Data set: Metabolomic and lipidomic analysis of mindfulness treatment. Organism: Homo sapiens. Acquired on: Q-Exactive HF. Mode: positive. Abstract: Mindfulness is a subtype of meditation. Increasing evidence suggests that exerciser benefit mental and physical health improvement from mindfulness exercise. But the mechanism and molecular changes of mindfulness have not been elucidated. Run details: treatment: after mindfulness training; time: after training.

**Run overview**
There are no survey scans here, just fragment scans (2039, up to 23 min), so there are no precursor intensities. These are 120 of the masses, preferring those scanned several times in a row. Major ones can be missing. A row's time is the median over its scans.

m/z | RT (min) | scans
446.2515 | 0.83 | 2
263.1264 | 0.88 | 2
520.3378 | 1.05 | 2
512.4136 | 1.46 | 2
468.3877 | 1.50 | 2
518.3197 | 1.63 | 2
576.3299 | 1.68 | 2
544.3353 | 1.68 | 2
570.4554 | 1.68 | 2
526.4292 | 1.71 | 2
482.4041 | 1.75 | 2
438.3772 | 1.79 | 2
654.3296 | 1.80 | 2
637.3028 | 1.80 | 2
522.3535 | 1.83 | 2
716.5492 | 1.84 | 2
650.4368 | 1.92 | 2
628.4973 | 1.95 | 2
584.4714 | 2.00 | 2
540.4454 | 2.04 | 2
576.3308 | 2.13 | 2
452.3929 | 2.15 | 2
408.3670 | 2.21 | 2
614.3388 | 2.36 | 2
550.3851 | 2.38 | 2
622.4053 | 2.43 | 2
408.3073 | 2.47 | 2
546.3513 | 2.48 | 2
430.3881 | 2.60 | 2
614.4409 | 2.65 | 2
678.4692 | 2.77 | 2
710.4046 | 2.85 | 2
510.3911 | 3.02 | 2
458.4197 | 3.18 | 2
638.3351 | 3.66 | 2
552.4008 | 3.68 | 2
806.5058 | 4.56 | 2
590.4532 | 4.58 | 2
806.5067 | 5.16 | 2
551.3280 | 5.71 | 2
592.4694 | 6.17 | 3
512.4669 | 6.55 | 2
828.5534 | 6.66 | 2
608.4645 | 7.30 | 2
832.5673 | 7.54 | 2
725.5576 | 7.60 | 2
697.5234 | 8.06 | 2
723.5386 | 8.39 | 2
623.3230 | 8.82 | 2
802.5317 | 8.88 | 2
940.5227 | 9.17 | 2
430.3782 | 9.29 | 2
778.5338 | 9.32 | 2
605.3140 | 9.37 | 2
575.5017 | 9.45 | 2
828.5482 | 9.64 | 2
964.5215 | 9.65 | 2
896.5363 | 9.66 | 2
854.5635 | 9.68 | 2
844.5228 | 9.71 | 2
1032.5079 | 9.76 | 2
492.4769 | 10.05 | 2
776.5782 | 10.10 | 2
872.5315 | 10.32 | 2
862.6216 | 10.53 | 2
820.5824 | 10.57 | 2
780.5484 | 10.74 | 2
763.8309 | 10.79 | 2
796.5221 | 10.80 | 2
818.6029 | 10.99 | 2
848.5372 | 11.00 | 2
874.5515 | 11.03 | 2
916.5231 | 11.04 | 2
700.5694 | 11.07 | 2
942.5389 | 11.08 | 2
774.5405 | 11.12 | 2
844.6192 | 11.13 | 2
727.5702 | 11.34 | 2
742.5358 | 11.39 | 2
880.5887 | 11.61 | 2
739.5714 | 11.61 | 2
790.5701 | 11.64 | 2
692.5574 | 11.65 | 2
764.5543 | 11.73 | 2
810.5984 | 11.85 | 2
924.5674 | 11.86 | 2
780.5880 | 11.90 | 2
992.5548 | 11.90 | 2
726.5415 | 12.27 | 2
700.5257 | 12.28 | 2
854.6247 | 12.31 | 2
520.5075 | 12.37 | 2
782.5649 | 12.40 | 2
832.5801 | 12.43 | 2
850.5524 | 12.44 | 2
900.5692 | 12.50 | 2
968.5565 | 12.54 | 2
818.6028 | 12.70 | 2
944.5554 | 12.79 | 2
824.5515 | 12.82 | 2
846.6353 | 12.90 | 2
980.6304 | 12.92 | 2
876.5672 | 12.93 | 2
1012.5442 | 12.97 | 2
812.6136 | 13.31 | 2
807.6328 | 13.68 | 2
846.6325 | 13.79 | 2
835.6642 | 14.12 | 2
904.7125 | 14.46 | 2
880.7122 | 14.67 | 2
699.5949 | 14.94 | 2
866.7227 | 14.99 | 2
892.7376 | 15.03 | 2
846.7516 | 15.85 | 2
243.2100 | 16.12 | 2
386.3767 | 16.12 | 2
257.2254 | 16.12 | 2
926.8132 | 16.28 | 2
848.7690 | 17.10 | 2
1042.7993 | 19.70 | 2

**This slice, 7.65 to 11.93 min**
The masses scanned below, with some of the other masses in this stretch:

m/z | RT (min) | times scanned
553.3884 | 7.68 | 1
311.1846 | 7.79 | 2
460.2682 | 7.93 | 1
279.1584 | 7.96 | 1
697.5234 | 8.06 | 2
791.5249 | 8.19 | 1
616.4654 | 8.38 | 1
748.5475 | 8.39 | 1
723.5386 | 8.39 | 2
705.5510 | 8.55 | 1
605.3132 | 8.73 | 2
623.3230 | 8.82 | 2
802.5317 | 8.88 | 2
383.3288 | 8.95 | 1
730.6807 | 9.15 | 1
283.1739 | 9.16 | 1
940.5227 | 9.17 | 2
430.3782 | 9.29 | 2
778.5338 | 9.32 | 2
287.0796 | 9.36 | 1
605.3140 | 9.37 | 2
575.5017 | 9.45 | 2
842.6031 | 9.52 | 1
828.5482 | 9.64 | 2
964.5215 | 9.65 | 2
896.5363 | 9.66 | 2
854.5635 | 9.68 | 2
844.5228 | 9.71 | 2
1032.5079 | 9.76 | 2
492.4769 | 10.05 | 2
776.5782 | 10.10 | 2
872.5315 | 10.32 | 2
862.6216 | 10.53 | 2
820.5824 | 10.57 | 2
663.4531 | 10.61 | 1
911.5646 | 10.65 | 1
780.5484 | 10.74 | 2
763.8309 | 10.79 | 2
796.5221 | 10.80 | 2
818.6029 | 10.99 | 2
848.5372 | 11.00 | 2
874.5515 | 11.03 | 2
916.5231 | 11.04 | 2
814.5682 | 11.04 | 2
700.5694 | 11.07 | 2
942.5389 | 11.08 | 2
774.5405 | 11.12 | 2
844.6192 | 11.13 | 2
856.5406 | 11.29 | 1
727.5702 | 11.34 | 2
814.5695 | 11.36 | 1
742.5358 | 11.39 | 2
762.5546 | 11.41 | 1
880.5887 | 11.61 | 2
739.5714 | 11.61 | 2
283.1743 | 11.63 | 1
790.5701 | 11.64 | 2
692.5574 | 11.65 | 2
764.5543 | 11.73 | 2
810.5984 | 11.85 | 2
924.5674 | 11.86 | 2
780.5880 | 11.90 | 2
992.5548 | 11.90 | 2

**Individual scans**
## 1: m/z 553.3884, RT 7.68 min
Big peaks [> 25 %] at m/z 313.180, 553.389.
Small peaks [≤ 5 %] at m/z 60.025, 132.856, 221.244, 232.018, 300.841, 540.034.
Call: [M+Na]+ of C30H58O5S; probably CCCCCCCCCCCCOC(=O)CCSCCC(=O)OCCCCCCC(O)CCCCC or a near isomer. Class: Carboxylic acids and derivatives. Another ion of the same compound would help confirm this.
Peaks: 553.389 = C30H58NaO5S+ (precursor); 313.180 = C15H30NaO3S+

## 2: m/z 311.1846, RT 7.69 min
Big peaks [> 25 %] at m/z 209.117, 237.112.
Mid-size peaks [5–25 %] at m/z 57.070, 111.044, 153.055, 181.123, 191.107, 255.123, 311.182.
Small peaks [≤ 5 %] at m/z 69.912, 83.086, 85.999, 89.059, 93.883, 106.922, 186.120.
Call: Likely formula C17H26O5 ([M+H]+, ion C17H27O5+).
Peaks: 311.182 = C17H27O5+ (precursor); 255.123 = C13H19O5+ (loss of C4H8); 237.112 = C13H17O4+ (loss of C4H10O); 209.117 = C12H17O3+; 191.107 = C12H15O2+; 181.123 = C11H17O2+; 153.055 = C8H9O3+; 111.044 = C6H7O2+; 83.086 = C6H11+; 57.070 = C4H9+

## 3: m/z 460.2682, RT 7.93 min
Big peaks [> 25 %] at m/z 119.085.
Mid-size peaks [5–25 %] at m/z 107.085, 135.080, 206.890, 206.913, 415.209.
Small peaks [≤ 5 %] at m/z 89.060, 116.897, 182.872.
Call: Best ion formula, uncertain: C26H38NO6+. This scan alone may not settle the call.
Peaks: 135.080 = C9H11O+; 119.085 = C9H11+; 107.085 = C8H11+

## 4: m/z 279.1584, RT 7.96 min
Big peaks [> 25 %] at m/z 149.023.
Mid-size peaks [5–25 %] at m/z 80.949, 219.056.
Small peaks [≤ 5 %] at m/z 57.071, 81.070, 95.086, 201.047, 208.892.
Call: Likely formula C16H22O4 ([M+H]+, ion C16H23O4+). Class: Benzene and substituted derivatives.
Peaks: 149.023 = C8H5O3+

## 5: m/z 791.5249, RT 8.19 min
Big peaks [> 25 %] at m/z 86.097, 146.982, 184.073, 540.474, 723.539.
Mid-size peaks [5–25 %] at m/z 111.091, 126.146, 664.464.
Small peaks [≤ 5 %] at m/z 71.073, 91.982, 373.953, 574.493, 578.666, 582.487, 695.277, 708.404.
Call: Fragments with one fitting formula: 111.091 C6H11N2+, 86.097 C5H12N+.

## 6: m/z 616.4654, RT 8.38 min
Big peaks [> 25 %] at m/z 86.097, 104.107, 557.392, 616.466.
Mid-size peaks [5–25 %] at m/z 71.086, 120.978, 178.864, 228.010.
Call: A weak lead: LPC O-24:0, C32H68NO6P, [M+Na]+.
Peaks: 616.466 = C32H68NNaO6P+ (precursor); 104.107 = C5H14NO+; 86.097 = C5H12N+; 71.086 = C5H11+

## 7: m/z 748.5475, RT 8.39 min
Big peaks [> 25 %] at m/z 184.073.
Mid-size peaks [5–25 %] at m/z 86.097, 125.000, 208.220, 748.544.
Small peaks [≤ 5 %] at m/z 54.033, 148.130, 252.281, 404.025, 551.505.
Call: Likely the lipid PC 32:1;O (C40H78NO9P, [M+H]+).
Peaks: 748.544 = C40H79NO9P+ (precursor); 551.505 = C35H67O4+; 184.073 = C5H15NO4P+; 125.000 = C2H6O4P+; 86.097 = C5H12N+

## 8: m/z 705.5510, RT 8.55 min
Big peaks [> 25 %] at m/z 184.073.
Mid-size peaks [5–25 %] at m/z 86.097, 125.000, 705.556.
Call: Likely formula C38H77N2O7P ([M+H]+, ion C38H78N2O7P+).
Peaks: 705.556 = C38H78N2O7P+ (precursor); 184.073 = C5H15NO4P+; 125.000 = C2H6O4P+; 86.097 = C5H12N+

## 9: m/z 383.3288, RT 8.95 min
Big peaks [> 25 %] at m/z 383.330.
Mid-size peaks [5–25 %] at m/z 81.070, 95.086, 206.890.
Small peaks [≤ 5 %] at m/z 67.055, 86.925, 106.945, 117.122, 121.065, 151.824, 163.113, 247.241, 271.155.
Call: Best ion formula, uncertain: C27H43O+. This scan alone may not settle the call.
Chance of each structure for C27H42O [M+H]+: 3,5-cholestadien-7-one, CC(C)CCCC(C)C1CCC2C3C(=O)C=C4C=CCCC4(C)C3CCC12C 0.31; CC(C)CCCC(C)C1CCC2C3C(C=O)=C4C=CCCC4(C)C3CCC12C 0.07; CC(C)CCCC(C)C1CCC2C3C=CC4CC(=O)C=CC4(C)C3CCC12C 0.03; something else 0.59
Peaks: 383.330 = C27H43O+ (precursor); 163.113 = C11H15O+; 121.065 = C8H9O+; 95.086 = C7H11+; 81.070 = C6H9+; 67.055 = C5H7+

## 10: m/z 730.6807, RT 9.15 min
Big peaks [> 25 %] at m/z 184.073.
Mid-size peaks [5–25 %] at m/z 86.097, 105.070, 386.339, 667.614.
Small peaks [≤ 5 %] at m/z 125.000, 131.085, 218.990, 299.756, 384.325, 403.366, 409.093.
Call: Fragments with one fitting formula: 105.070 C8H9+, 86.097 C5H12N+. Tentative formulas, best first: C44H93NO4P+, score 0.20.

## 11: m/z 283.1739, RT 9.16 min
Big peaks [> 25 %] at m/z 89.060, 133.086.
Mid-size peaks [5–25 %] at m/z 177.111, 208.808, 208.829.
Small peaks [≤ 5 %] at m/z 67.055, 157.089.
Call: [M+H]+ of C12H26O7; probably Hexaethylene glycol, OCCOCCOCCOCCOCCOCCO or a near isomer. Class: Organooxygen compounds.
Chance of each structure for C12H26O7 [M+H]+: Hexaethylene glycol, OCCOCCOCCOCCOCCOCCO 0.46; something else 0.54
Peaks: 177.111 = C8H17O4+; 133.086 = C6H13O3+; 89.060 = C4H9O2+; 67.055 = C5H7+

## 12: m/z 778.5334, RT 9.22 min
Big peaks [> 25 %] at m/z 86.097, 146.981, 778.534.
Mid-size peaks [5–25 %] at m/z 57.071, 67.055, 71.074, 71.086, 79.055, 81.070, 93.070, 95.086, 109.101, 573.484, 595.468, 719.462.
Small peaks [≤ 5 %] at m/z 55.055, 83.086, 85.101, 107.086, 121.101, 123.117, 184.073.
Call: Composition C42H78NNaO8P+; not identified further. Class: Glycerophospholipids. This scan alone may not settle the call.
Peaks: 778.534 = C42H78NNaO8P+ (precursor); 719.462 = C39H69NaO8P+ (loss of C3H9N); 573.484 = C35H66NaO4+; 146.981 = C2H5NaO4P+; 121.101 = C9H13+; 109.101 = C8H13+; 107.086 = C8H11+; 95.086 = C7H11+; 93.070 = C7H9+; 86.097 = C5H12N+; 81.070 = C6H9+; 79.055 = C6H7+; 71.086 = C5H11+; 67.055 = C5H7+; 57.071 = C4H9+

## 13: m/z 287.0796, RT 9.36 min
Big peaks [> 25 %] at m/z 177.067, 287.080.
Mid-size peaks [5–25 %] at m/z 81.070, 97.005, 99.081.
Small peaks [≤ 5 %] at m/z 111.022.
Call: [M+H]+ of C9H20O6P2; a weak lead is CCC1(COP(C)(=O)OC)COP(C)(=O)OC1 or something close to it. Class: Organooxygen compounds.
Chance of each structure for C9H20O6P2 [M+H]+: CCC1(COP(C)(=O)OC)COP(C)(=O)OC1 0.48; something else 0.52
Peaks: 287.080 = C9H21O6P2+ (precursor); 177.067 = C7H14O3P+; 99.081 = C6H11O+; 97.005 = CH6O3P+; 81.070 = C6H9+

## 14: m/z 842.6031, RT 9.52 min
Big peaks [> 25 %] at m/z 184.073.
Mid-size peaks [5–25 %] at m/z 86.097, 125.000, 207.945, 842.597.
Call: Best ion formula, uncertain: C48H86NNaO7P+.
Peaks: 842.597 = C48H86NNaO7P+ (precursor); 86.097 = C5H12N+

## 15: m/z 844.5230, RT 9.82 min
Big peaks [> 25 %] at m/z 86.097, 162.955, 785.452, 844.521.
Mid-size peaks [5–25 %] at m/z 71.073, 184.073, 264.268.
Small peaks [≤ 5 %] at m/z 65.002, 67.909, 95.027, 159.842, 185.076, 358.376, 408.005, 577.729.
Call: Likely the lipid PC 38:6 (C46H80NO8P, [M+K]+). Another ion of the same compound would help confirm this.
Peaks: 844.521 = C46H80KNO8P+ (precursor); 785.452 = C43H71KO8P+ (loss of C3H9N); 264.268 = C18H34N+; 162.955 = C2H5KO4P+; 86.097 = C5H12N+; 65.002 = C4HO+

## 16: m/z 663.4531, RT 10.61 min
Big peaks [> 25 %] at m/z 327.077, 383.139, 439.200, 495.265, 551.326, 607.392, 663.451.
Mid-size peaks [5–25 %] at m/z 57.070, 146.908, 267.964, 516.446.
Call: Precursor loses C4H8 to 607.392. Fragments with one fitting formula: 57.070 C4H9+.

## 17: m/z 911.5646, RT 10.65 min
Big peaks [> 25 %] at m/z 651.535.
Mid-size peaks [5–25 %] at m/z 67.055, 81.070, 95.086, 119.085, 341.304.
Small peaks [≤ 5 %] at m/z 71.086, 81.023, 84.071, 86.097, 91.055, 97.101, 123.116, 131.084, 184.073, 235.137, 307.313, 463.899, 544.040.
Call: Likely the lipid PI 40:6 (C49H83O13P, [M+H]+).
Peaks: 341.304 = C21H41O3+; 119.085 = C9H11+; 97.101 = C7H13+; 95.086 = C7H11+; 91.055 = C7H7+; 81.070 = C6H9+; 71.086 = C5H11+; 67.055 = C5H7+

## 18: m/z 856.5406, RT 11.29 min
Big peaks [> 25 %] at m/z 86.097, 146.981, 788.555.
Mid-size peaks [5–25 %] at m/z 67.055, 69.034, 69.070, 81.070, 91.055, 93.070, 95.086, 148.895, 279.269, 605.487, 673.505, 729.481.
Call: Fragments with one fitting formula: 95.086 C7H11+, 93.070 C7H9+, 91.055 C7H7+, 86.097 C5H12N+, 81.070 C6H9+, 69.070 C5H9+, 69.034 C4H5O+, 67.055 C5H7+. Commonly read as 86.097 (leucine or isoleucine immonium), though other structures fit.

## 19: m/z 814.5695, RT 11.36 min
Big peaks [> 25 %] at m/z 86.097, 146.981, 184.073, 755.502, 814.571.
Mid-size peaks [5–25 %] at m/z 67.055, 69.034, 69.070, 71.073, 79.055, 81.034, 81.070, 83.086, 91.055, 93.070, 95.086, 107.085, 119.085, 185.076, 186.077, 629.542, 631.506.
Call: Likely the lipid PC O-38:6 (C46H82NO7P, [M+Na]+). Another ion of the same compound would help confirm this.
Peaks: 814.571 = C46H82NNaO7P+ (precursor); 755.502 = C43H73NaO7P+ (loss of C3H9N); 146.981 = C2H5NaO4P+; 119.085 = C9H11+; 107.085 = C8H11+; 95.086 = C7H11+; 93.070 = C7H9+; 91.055 = C7H7+; 86.097 = C5H12N+; 83.086 = C6H11+; 81.070 = C6H9+; 81.034 = C5H5O+; 79.055 = C6H7+; 69.070 = C5H9+; 69.034 = C4H5O+; 67.055 = C5H7+

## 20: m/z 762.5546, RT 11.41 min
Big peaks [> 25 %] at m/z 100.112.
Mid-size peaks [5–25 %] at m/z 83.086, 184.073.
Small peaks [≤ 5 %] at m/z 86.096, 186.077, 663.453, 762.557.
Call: Fragments with one fitting formula: 100.112 C6H14N+, 83.086 C6H11+.

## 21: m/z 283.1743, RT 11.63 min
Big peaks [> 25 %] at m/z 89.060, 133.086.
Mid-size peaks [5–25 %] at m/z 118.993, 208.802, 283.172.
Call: [M+H]+ of C12H26O7, probably Hexaethylene glycol, OCCOCCOCCOCCOCCOCCO.
Chance of each structure for C12H26O7 [M+H]+: Hexaethylene glycol, OCCOCCOCCOCCOCCOCCO 0.86; something else 0.14
Peaks: 133.086 = C6H13O3+; 89.060 = C4H9O2+

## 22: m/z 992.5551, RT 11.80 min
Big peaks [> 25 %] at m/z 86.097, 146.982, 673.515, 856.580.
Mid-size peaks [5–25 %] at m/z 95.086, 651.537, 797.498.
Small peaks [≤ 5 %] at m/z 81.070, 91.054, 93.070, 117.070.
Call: Fragments with one fitting formula: 95.086 C7H11+, 86.097 C5H12N+. Commonly read as 86.097 (leucine or isoleucine immonium), though other structures fit.

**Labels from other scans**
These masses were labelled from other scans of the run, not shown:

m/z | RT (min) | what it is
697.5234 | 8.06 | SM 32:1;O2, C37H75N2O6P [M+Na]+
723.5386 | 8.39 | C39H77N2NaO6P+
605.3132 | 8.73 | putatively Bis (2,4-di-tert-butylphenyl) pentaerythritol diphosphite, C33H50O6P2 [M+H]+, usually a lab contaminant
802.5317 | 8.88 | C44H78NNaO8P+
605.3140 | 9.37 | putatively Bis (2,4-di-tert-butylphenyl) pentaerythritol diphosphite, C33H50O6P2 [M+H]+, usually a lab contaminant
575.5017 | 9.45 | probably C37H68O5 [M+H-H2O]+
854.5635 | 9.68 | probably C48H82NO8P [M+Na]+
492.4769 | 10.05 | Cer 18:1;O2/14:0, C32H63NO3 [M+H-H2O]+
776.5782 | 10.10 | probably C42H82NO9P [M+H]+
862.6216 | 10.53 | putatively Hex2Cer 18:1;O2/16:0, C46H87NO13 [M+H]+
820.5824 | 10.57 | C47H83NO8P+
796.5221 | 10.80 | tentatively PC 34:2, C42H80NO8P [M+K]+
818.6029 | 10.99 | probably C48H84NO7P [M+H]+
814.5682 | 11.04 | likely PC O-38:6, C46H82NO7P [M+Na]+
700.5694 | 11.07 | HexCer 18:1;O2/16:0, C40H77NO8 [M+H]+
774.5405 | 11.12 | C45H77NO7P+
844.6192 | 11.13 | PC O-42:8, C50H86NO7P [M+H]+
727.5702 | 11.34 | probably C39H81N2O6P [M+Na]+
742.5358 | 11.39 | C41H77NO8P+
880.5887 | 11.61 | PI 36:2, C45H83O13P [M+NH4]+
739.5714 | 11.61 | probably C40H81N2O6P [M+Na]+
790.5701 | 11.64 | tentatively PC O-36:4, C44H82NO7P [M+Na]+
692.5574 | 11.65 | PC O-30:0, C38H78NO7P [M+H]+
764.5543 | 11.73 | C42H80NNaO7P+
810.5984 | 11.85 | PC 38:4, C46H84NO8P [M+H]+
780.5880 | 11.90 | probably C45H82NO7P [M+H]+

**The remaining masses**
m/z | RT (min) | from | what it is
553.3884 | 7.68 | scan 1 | likely CCCCCCCCCCCCOC(=O)CCSCCC(=O)OCCCCCCC(O)CCCCC or an isomer, C30H58O5S [M+Na]+, usually a lab contaminant
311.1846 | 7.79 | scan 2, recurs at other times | probably C17H26O5 [M+H]+ (perhaps background, or a peak's tail)
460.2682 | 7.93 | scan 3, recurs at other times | tentatively C26H38NO6+ (perhaps background, or a peak's tail)
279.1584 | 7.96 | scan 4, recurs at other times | probably C16H22O4 [M+H]+ (perhaps background, or a peak's tail)
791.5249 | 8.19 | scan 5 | not assigned
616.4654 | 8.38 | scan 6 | tentatively LPC O-24:0, C32H68NO6P [M+Na]+
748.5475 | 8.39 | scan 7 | likely PC 32:1;O, C40H78NO9P [M+H]+
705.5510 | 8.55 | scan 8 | probably C38H77N2O7P [M+H]+
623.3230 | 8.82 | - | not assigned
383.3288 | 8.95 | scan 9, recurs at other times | tentatively C27H43O+ (perhaps background, or a peak's tail)
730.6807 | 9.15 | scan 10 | not assigned
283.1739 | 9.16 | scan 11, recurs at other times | likely Hexaethylene glycol or an isomer, C12H26O7 [M+H]+, usually a lab contaminant (perhaps background, or a peak's tail)
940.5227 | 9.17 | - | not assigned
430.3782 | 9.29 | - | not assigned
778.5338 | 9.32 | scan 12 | probably C42H78NNaO8P+
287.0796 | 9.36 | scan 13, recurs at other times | tentatively CCC1(COP(C)(=O)OC)COP(C)(=O)OC1 or an isomer, C9H20O6P2 [M+H]+, usually a lab contaminant (perhaps background, or a peak's tail)
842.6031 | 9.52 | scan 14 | tentatively C48H86NNaO7P+
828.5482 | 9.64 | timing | probably [M+Na]+ of the molecule that gives 844.5228 (likely PC 38:6)
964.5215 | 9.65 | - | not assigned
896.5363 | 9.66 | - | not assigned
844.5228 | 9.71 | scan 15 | likely PC 38:6, C46H80NO8P [M+K]+
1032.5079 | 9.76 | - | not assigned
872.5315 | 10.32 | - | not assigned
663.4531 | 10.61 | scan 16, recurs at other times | not assigned (perhaps background, or a peak's tail)
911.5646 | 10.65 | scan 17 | likely PI 40:6, C49H83O13P [M+H]+
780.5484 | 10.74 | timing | probably [M+Na]+ of the molecule that gives 796.5221 (tentatively PC 34:2)
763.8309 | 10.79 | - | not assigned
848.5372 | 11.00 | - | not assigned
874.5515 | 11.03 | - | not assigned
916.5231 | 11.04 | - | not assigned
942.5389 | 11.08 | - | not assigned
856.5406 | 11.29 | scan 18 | not assigned
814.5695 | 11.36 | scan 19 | likely PC O-38:6, C46H82NO7P [M+Na]+
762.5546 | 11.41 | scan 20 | not assigned
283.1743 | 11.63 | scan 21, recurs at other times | likely Hexaethylene glycol, C12H26O7 [M+H]+, usually a lab contaminant (perhaps background, or a peak's tail)
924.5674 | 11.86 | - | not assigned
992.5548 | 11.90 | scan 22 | not assigned

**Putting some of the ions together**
- At 9.71 min, 2 masses probably come from one molecule, likely PC 38:6 (C46H80NO8P): 844.5228 [M+K]+ and 828.5482 [M+Na]+.
- At 10.80 min, 2 masses probably come from one molecule, tentatively PC 34:2 (C42H80NO8P): 796.5221 [M+K]+ and 780.5484 [M+Na]+.